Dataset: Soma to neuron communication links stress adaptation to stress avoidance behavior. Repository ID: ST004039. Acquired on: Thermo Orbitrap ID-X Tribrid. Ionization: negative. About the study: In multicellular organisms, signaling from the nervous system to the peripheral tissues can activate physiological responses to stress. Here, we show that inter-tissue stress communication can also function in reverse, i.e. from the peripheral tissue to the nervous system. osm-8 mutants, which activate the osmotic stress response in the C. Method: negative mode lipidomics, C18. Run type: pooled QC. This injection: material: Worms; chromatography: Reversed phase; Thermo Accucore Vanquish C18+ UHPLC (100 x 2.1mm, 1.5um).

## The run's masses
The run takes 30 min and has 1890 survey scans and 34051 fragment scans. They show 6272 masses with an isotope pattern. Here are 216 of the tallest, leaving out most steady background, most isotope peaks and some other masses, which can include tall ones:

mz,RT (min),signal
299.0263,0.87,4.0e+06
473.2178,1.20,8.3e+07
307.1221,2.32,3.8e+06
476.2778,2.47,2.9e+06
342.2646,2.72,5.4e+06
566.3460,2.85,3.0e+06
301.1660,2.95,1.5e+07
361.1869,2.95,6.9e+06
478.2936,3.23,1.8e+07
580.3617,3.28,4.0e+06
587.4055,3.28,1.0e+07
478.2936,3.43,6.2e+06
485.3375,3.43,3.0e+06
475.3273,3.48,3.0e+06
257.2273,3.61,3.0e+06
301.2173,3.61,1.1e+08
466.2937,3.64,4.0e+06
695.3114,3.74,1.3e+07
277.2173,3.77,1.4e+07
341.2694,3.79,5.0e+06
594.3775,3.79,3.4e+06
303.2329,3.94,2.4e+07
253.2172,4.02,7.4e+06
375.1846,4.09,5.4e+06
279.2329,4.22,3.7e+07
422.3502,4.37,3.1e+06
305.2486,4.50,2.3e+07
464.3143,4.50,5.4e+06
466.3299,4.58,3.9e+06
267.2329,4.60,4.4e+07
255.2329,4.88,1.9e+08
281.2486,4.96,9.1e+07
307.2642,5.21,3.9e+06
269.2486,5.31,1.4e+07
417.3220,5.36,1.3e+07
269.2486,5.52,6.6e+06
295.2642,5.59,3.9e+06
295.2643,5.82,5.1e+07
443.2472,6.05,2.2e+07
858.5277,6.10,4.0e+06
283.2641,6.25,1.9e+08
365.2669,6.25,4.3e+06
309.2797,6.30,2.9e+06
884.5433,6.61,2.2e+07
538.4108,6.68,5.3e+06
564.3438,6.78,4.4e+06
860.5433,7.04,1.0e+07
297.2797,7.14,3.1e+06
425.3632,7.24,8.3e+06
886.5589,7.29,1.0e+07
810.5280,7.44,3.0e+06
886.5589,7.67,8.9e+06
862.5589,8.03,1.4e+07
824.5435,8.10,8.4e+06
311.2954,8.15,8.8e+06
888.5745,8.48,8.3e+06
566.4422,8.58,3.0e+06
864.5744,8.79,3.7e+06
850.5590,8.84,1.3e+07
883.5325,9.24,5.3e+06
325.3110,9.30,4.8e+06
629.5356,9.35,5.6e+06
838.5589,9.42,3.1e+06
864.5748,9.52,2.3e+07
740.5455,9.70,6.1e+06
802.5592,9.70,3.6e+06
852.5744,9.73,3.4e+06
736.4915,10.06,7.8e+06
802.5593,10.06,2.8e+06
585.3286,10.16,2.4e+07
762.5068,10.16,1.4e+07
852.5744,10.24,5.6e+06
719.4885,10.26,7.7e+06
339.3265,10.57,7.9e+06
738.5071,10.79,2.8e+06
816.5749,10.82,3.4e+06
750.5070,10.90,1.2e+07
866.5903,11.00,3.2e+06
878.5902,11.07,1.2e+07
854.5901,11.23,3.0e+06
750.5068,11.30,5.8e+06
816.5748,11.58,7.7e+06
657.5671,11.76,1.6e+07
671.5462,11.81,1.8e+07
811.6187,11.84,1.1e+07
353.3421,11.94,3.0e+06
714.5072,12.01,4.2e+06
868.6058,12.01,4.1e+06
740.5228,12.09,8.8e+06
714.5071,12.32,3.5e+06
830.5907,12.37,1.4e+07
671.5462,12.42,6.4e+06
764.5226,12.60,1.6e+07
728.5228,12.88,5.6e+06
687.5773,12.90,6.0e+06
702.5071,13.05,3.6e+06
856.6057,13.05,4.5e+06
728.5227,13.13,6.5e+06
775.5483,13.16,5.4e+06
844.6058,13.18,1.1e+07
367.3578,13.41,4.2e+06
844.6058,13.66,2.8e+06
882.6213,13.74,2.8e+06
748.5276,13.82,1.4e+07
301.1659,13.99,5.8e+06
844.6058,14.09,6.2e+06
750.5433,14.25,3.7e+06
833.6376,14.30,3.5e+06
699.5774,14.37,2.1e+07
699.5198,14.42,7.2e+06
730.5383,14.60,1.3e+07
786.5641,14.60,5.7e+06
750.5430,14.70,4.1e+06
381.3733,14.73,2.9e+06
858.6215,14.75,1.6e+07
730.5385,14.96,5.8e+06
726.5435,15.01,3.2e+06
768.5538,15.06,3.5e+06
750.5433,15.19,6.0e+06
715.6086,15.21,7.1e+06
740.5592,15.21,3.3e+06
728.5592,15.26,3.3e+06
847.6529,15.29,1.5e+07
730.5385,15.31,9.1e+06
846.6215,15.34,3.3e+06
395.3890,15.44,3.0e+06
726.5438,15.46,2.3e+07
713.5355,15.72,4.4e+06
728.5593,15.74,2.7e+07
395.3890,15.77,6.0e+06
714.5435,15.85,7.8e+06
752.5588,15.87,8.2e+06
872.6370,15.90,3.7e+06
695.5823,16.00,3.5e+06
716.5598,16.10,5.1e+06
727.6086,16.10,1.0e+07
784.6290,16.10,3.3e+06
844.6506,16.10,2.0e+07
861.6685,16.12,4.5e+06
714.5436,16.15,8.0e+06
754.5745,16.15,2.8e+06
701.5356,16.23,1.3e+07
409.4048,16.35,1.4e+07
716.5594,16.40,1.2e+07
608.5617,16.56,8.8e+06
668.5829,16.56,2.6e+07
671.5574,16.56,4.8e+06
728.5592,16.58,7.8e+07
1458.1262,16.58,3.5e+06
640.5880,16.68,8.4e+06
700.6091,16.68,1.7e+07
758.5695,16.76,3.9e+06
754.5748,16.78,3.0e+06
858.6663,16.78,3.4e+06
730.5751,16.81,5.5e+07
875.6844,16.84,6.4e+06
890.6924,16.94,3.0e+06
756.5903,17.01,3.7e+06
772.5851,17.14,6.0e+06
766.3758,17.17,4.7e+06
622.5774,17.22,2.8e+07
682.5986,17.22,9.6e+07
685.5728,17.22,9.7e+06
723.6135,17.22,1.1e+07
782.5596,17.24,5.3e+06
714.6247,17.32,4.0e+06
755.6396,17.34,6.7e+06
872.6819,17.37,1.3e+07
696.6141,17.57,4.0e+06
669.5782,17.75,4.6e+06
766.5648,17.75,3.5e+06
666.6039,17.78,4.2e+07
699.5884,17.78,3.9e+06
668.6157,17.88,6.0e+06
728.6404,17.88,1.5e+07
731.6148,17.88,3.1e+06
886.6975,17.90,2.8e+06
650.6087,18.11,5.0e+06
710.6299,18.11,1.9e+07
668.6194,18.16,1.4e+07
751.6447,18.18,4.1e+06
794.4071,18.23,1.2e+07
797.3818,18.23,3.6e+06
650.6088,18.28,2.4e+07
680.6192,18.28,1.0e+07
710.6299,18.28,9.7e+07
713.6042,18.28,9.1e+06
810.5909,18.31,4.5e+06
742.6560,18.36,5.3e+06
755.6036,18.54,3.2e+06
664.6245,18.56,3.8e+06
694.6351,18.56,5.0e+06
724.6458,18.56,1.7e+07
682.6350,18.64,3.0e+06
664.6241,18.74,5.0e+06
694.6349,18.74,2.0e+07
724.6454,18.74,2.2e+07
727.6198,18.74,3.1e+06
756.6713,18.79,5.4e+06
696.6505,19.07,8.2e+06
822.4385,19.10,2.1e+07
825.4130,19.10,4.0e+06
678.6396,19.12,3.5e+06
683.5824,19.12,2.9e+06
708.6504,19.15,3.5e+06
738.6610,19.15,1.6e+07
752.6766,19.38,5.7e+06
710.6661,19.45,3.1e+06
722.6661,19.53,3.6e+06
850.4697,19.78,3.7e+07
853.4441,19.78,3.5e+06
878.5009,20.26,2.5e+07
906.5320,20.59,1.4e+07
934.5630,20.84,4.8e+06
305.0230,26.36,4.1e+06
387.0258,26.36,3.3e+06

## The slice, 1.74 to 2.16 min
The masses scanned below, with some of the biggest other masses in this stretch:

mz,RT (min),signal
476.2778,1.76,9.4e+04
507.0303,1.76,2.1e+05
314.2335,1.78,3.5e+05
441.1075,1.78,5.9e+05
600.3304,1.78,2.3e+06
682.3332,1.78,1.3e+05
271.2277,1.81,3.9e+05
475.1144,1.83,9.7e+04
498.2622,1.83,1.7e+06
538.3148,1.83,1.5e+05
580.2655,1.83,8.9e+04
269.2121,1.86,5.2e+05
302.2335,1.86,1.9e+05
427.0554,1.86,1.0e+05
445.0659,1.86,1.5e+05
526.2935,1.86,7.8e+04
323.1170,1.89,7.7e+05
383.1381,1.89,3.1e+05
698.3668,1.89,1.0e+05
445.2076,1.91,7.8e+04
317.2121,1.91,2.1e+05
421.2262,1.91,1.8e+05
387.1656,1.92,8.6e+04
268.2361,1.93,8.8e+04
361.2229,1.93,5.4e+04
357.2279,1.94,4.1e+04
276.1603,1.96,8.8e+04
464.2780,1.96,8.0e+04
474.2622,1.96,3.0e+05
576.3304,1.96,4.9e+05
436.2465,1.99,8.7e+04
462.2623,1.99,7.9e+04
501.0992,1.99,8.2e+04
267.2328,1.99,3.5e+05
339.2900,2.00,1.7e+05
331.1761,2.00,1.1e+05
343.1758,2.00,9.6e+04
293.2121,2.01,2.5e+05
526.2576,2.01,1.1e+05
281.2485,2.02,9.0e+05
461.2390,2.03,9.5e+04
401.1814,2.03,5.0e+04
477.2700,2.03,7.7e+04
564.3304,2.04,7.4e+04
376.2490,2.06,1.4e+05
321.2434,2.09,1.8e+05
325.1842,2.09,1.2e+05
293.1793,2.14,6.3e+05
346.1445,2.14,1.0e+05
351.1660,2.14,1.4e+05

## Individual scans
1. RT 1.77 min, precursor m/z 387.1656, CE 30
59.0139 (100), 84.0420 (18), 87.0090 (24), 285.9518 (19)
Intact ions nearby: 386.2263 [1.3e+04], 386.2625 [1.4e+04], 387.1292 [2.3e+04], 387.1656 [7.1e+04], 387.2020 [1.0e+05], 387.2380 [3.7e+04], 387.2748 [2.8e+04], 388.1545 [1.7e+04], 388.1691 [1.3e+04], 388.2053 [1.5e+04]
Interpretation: Ion formula C18H27O9-; adduct and structure open. Estimated probability 0.94.

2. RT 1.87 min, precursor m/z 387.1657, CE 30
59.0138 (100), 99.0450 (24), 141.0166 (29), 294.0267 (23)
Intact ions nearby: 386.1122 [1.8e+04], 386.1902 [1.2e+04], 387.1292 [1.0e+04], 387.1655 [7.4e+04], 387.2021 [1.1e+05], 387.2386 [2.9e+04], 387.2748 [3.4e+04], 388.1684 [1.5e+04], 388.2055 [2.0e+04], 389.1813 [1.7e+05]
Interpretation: Tentative composition C18H27O9-. Estimated probability 0.83. The spectrum may be mixed.

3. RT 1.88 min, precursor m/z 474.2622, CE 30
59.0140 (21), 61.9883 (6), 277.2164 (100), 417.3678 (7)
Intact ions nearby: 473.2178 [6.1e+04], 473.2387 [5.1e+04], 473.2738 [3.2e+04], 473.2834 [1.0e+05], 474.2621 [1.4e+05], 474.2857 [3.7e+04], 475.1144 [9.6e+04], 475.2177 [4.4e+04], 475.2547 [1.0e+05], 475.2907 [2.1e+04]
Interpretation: Probably LPE 18:3, C23H42NO7P, as [M-H]-. Estimated probability 0.81.

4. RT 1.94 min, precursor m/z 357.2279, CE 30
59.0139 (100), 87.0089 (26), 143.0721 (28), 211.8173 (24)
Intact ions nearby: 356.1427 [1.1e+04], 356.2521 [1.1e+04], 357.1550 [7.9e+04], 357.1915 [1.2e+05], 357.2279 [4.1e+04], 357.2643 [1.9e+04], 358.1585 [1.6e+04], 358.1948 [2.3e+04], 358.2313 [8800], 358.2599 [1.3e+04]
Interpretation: Tentative composition C19H33O6-. Estimated probability 0.64. The spectrum may be mixed.

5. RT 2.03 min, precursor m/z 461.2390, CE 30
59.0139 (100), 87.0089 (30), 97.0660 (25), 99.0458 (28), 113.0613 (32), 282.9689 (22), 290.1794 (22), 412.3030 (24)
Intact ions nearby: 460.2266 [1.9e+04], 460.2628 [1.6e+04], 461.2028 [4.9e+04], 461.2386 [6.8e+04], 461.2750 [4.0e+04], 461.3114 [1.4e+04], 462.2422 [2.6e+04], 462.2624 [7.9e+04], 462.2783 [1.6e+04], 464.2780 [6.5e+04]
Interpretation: Tentative composition C22H37O10-. Estimated probability 0.71. The spectrum may be mixed.

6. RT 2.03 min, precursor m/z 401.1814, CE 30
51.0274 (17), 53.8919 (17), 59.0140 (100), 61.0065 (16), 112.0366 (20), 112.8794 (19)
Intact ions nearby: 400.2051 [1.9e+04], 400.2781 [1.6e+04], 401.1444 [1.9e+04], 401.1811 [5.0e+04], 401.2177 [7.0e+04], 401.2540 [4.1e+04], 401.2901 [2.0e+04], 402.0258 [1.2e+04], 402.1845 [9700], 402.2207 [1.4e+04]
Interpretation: Tentative composition C19H29O9-. This scan alone may not settle the call. Estimated probability 0.83. The spectrum may be mixed.

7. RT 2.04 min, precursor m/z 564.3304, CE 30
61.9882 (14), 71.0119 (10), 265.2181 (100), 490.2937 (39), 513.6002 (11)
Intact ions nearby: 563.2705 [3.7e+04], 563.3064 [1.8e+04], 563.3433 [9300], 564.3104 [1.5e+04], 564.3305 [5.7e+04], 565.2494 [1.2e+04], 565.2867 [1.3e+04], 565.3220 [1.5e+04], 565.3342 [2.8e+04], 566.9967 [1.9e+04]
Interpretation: Ion formula C27H51NO9P-; adduct and structure open. Estimated probability 0.99. Class: Glycerophospholipids.

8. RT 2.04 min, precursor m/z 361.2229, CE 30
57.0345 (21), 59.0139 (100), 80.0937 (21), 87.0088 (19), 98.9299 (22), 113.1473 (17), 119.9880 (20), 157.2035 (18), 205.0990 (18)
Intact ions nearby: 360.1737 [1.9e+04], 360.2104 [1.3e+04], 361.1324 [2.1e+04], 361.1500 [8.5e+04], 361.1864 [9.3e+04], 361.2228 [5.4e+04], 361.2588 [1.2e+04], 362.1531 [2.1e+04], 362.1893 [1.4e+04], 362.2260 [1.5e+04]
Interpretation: Ion formula C18H33O7-; adduct and structure open. This scan alone may not settle the call. Estimated probability 0.92. The spectrum may be mixed.

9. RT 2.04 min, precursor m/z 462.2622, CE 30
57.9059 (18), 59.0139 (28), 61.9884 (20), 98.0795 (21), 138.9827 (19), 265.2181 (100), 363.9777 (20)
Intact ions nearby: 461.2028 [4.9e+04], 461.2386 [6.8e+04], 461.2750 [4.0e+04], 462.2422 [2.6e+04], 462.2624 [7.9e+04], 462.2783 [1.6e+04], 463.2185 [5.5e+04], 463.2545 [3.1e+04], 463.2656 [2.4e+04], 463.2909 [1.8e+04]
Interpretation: Tentative composition C22H41NO7P-. Estimated probability 0.65.

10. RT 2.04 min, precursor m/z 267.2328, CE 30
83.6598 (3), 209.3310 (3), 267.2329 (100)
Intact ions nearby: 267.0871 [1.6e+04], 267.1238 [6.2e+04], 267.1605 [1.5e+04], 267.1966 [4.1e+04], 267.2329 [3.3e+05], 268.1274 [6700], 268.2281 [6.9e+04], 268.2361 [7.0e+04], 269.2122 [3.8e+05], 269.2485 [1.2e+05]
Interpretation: Ion formula C17H31O2-; adduct and structure open. This scan alone may not settle the call.

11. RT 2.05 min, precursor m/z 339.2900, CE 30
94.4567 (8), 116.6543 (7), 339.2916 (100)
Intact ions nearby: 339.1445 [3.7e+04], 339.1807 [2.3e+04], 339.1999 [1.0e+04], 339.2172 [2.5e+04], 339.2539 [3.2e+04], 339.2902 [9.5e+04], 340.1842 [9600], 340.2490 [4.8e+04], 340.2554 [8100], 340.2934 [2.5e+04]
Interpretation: Tentative composition C21H39O3-. This scan alone may not settle the call. The spectrum may be mixed.

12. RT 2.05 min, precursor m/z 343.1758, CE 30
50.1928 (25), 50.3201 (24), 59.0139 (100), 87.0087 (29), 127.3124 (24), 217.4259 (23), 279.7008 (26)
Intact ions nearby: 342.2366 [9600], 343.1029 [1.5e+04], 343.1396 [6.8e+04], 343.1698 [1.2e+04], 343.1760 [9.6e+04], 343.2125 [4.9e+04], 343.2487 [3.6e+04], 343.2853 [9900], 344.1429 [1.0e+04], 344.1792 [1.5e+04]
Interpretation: Ion formula C17H27O7-; adduct and structure open. Estimated probability 0.95. The spectrum may be mixed.

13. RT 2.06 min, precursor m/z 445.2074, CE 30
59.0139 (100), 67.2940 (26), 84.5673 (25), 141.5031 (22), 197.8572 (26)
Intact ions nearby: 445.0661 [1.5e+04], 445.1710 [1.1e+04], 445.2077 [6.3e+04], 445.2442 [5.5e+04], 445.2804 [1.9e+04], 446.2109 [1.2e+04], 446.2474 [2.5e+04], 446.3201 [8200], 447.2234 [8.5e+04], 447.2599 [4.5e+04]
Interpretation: Tentative composition C21H33O10-. Another ion of the same compound would help confirm this. Estimated probability 0.83. The spectrum may be mixed.

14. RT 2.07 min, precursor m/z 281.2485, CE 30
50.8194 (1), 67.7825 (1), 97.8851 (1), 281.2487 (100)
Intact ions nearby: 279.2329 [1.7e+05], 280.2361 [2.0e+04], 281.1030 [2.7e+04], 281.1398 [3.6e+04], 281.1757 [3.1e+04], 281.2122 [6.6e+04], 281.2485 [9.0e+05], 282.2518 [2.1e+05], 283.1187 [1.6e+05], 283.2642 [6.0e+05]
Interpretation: Tentative composition C18H33O2-. This scan alone may not settle the call.

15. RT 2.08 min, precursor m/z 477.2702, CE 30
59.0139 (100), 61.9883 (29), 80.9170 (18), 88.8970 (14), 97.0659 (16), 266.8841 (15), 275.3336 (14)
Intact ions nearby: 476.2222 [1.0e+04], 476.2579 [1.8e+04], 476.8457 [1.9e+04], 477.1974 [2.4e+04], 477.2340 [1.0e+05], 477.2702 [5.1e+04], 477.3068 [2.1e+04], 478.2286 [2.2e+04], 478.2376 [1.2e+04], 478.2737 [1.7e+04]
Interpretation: Tentative composition C23H41O10-. Another ion of the same compound would help confirm this. Estimated probability 0.70. The spectrum may be mixed.

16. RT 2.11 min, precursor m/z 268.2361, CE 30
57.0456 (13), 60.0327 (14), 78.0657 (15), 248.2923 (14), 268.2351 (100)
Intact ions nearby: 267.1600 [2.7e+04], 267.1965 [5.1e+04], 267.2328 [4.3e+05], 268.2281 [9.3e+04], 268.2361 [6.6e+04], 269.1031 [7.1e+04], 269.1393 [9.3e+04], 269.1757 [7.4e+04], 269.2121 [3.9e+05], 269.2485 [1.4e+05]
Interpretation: Tentative composition C17H31O2-. What was isolated is the M+1 isotope of that ion. The spectrum may be mixed.

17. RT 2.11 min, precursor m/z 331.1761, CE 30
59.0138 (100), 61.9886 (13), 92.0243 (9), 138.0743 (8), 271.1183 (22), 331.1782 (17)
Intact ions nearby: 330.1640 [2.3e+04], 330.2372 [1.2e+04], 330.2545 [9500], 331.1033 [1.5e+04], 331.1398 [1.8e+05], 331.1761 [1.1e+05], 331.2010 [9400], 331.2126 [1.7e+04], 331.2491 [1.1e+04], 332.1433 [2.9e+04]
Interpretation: Ion formula C16H27O7-; adduct and structure open. This scan alone may not settle the call. Estimated probability 0.96. The spectrum may be mixed.

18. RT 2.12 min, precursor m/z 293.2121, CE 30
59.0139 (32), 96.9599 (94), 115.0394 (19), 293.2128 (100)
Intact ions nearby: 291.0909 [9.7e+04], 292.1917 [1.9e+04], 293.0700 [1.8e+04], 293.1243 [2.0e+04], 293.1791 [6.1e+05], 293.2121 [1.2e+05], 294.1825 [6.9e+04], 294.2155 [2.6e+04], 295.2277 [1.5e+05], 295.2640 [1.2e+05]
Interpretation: Ion formula C18H29O3-; adduct and structure open. This scan alone may not settle the call. The spectrum may be mixed.

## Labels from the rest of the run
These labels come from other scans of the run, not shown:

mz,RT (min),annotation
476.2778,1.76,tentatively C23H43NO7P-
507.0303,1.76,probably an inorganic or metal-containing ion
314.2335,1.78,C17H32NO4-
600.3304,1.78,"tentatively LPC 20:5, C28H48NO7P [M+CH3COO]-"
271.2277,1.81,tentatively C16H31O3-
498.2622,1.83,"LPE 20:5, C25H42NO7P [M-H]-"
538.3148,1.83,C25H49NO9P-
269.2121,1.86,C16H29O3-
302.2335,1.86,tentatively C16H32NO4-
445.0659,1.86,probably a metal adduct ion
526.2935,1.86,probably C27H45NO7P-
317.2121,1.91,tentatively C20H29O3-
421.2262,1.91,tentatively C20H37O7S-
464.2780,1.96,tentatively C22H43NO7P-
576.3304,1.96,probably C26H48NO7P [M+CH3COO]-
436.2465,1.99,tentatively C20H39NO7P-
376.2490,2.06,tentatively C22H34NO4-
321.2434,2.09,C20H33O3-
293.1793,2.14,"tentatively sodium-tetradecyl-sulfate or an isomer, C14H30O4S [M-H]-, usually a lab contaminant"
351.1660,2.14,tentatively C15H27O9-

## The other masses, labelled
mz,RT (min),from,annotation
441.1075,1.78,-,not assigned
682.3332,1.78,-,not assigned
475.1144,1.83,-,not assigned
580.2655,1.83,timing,probably [M-H+CH3COONa]- of the molecule that gives 498.2622 (LPE 20:5)
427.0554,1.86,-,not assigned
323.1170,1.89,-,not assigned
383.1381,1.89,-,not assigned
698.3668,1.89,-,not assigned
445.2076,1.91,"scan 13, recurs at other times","tentatively C21H33O10- (the spectrum may be mixed) (perhaps background, or a peak's tail)"
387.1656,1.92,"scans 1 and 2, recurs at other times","C18H27O9- (perhaps background, or a peak's tail)"
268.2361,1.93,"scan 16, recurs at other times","perhaps an isotope peak of C17H31O2- (perhaps background, or a peak's tail)"
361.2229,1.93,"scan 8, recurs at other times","probably C18H33O7- (the spectrum may be mixed) (perhaps background, or a peak's tail)"
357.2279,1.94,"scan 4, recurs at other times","tentatively C19H33O6- (the spectrum may be mixed) (perhaps background, or a peak's tail)"
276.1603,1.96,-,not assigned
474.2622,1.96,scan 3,"likely LPE 18:3, C23H42NO7P [M-H]-"
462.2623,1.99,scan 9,tentatively C22H41NO7P-
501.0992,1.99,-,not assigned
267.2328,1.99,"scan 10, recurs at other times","probably C17H31O2- (perhaps background, or a peak's tail)"
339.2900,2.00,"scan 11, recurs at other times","tentatively C21H39O3- (the spectrum may be mixed) (perhaps background, or a peak's tail)"
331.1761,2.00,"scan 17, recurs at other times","probably C16H27O7- (the spectrum may be mixed) (perhaps background, or a peak's tail)"
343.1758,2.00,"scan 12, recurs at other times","C17H27O7- (the spectrum may be mixed) (perhaps background, or a peak's tail)"
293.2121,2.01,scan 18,probably C18H29O3- (the spectrum may be mixed)
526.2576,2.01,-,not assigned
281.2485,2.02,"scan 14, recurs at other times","tentatively C18H33O2- (perhaps background, or a peak's tail)"
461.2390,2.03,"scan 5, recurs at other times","tentatively C22H37O10- (the spectrum may be mixed) (perhaps background, or a peak's tail)"
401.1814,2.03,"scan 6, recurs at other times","tentatively C19H29O9- (the spectrum may be mixed) (perhaps background, or a peak's tail)"
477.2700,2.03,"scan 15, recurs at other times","tentatively C23H41O10- (the spectrum may be mixed) (perhaps background, or a peak's tail)"
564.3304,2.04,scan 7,C27H51NO9P-
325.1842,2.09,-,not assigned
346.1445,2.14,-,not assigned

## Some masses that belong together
- At 1.83 min, 2 masses probably come from one molecule, LPE 20:5 (C25H42NO7P): 498.2622 [M-H]- and 580.2655 [M-H+CH3COONa]-.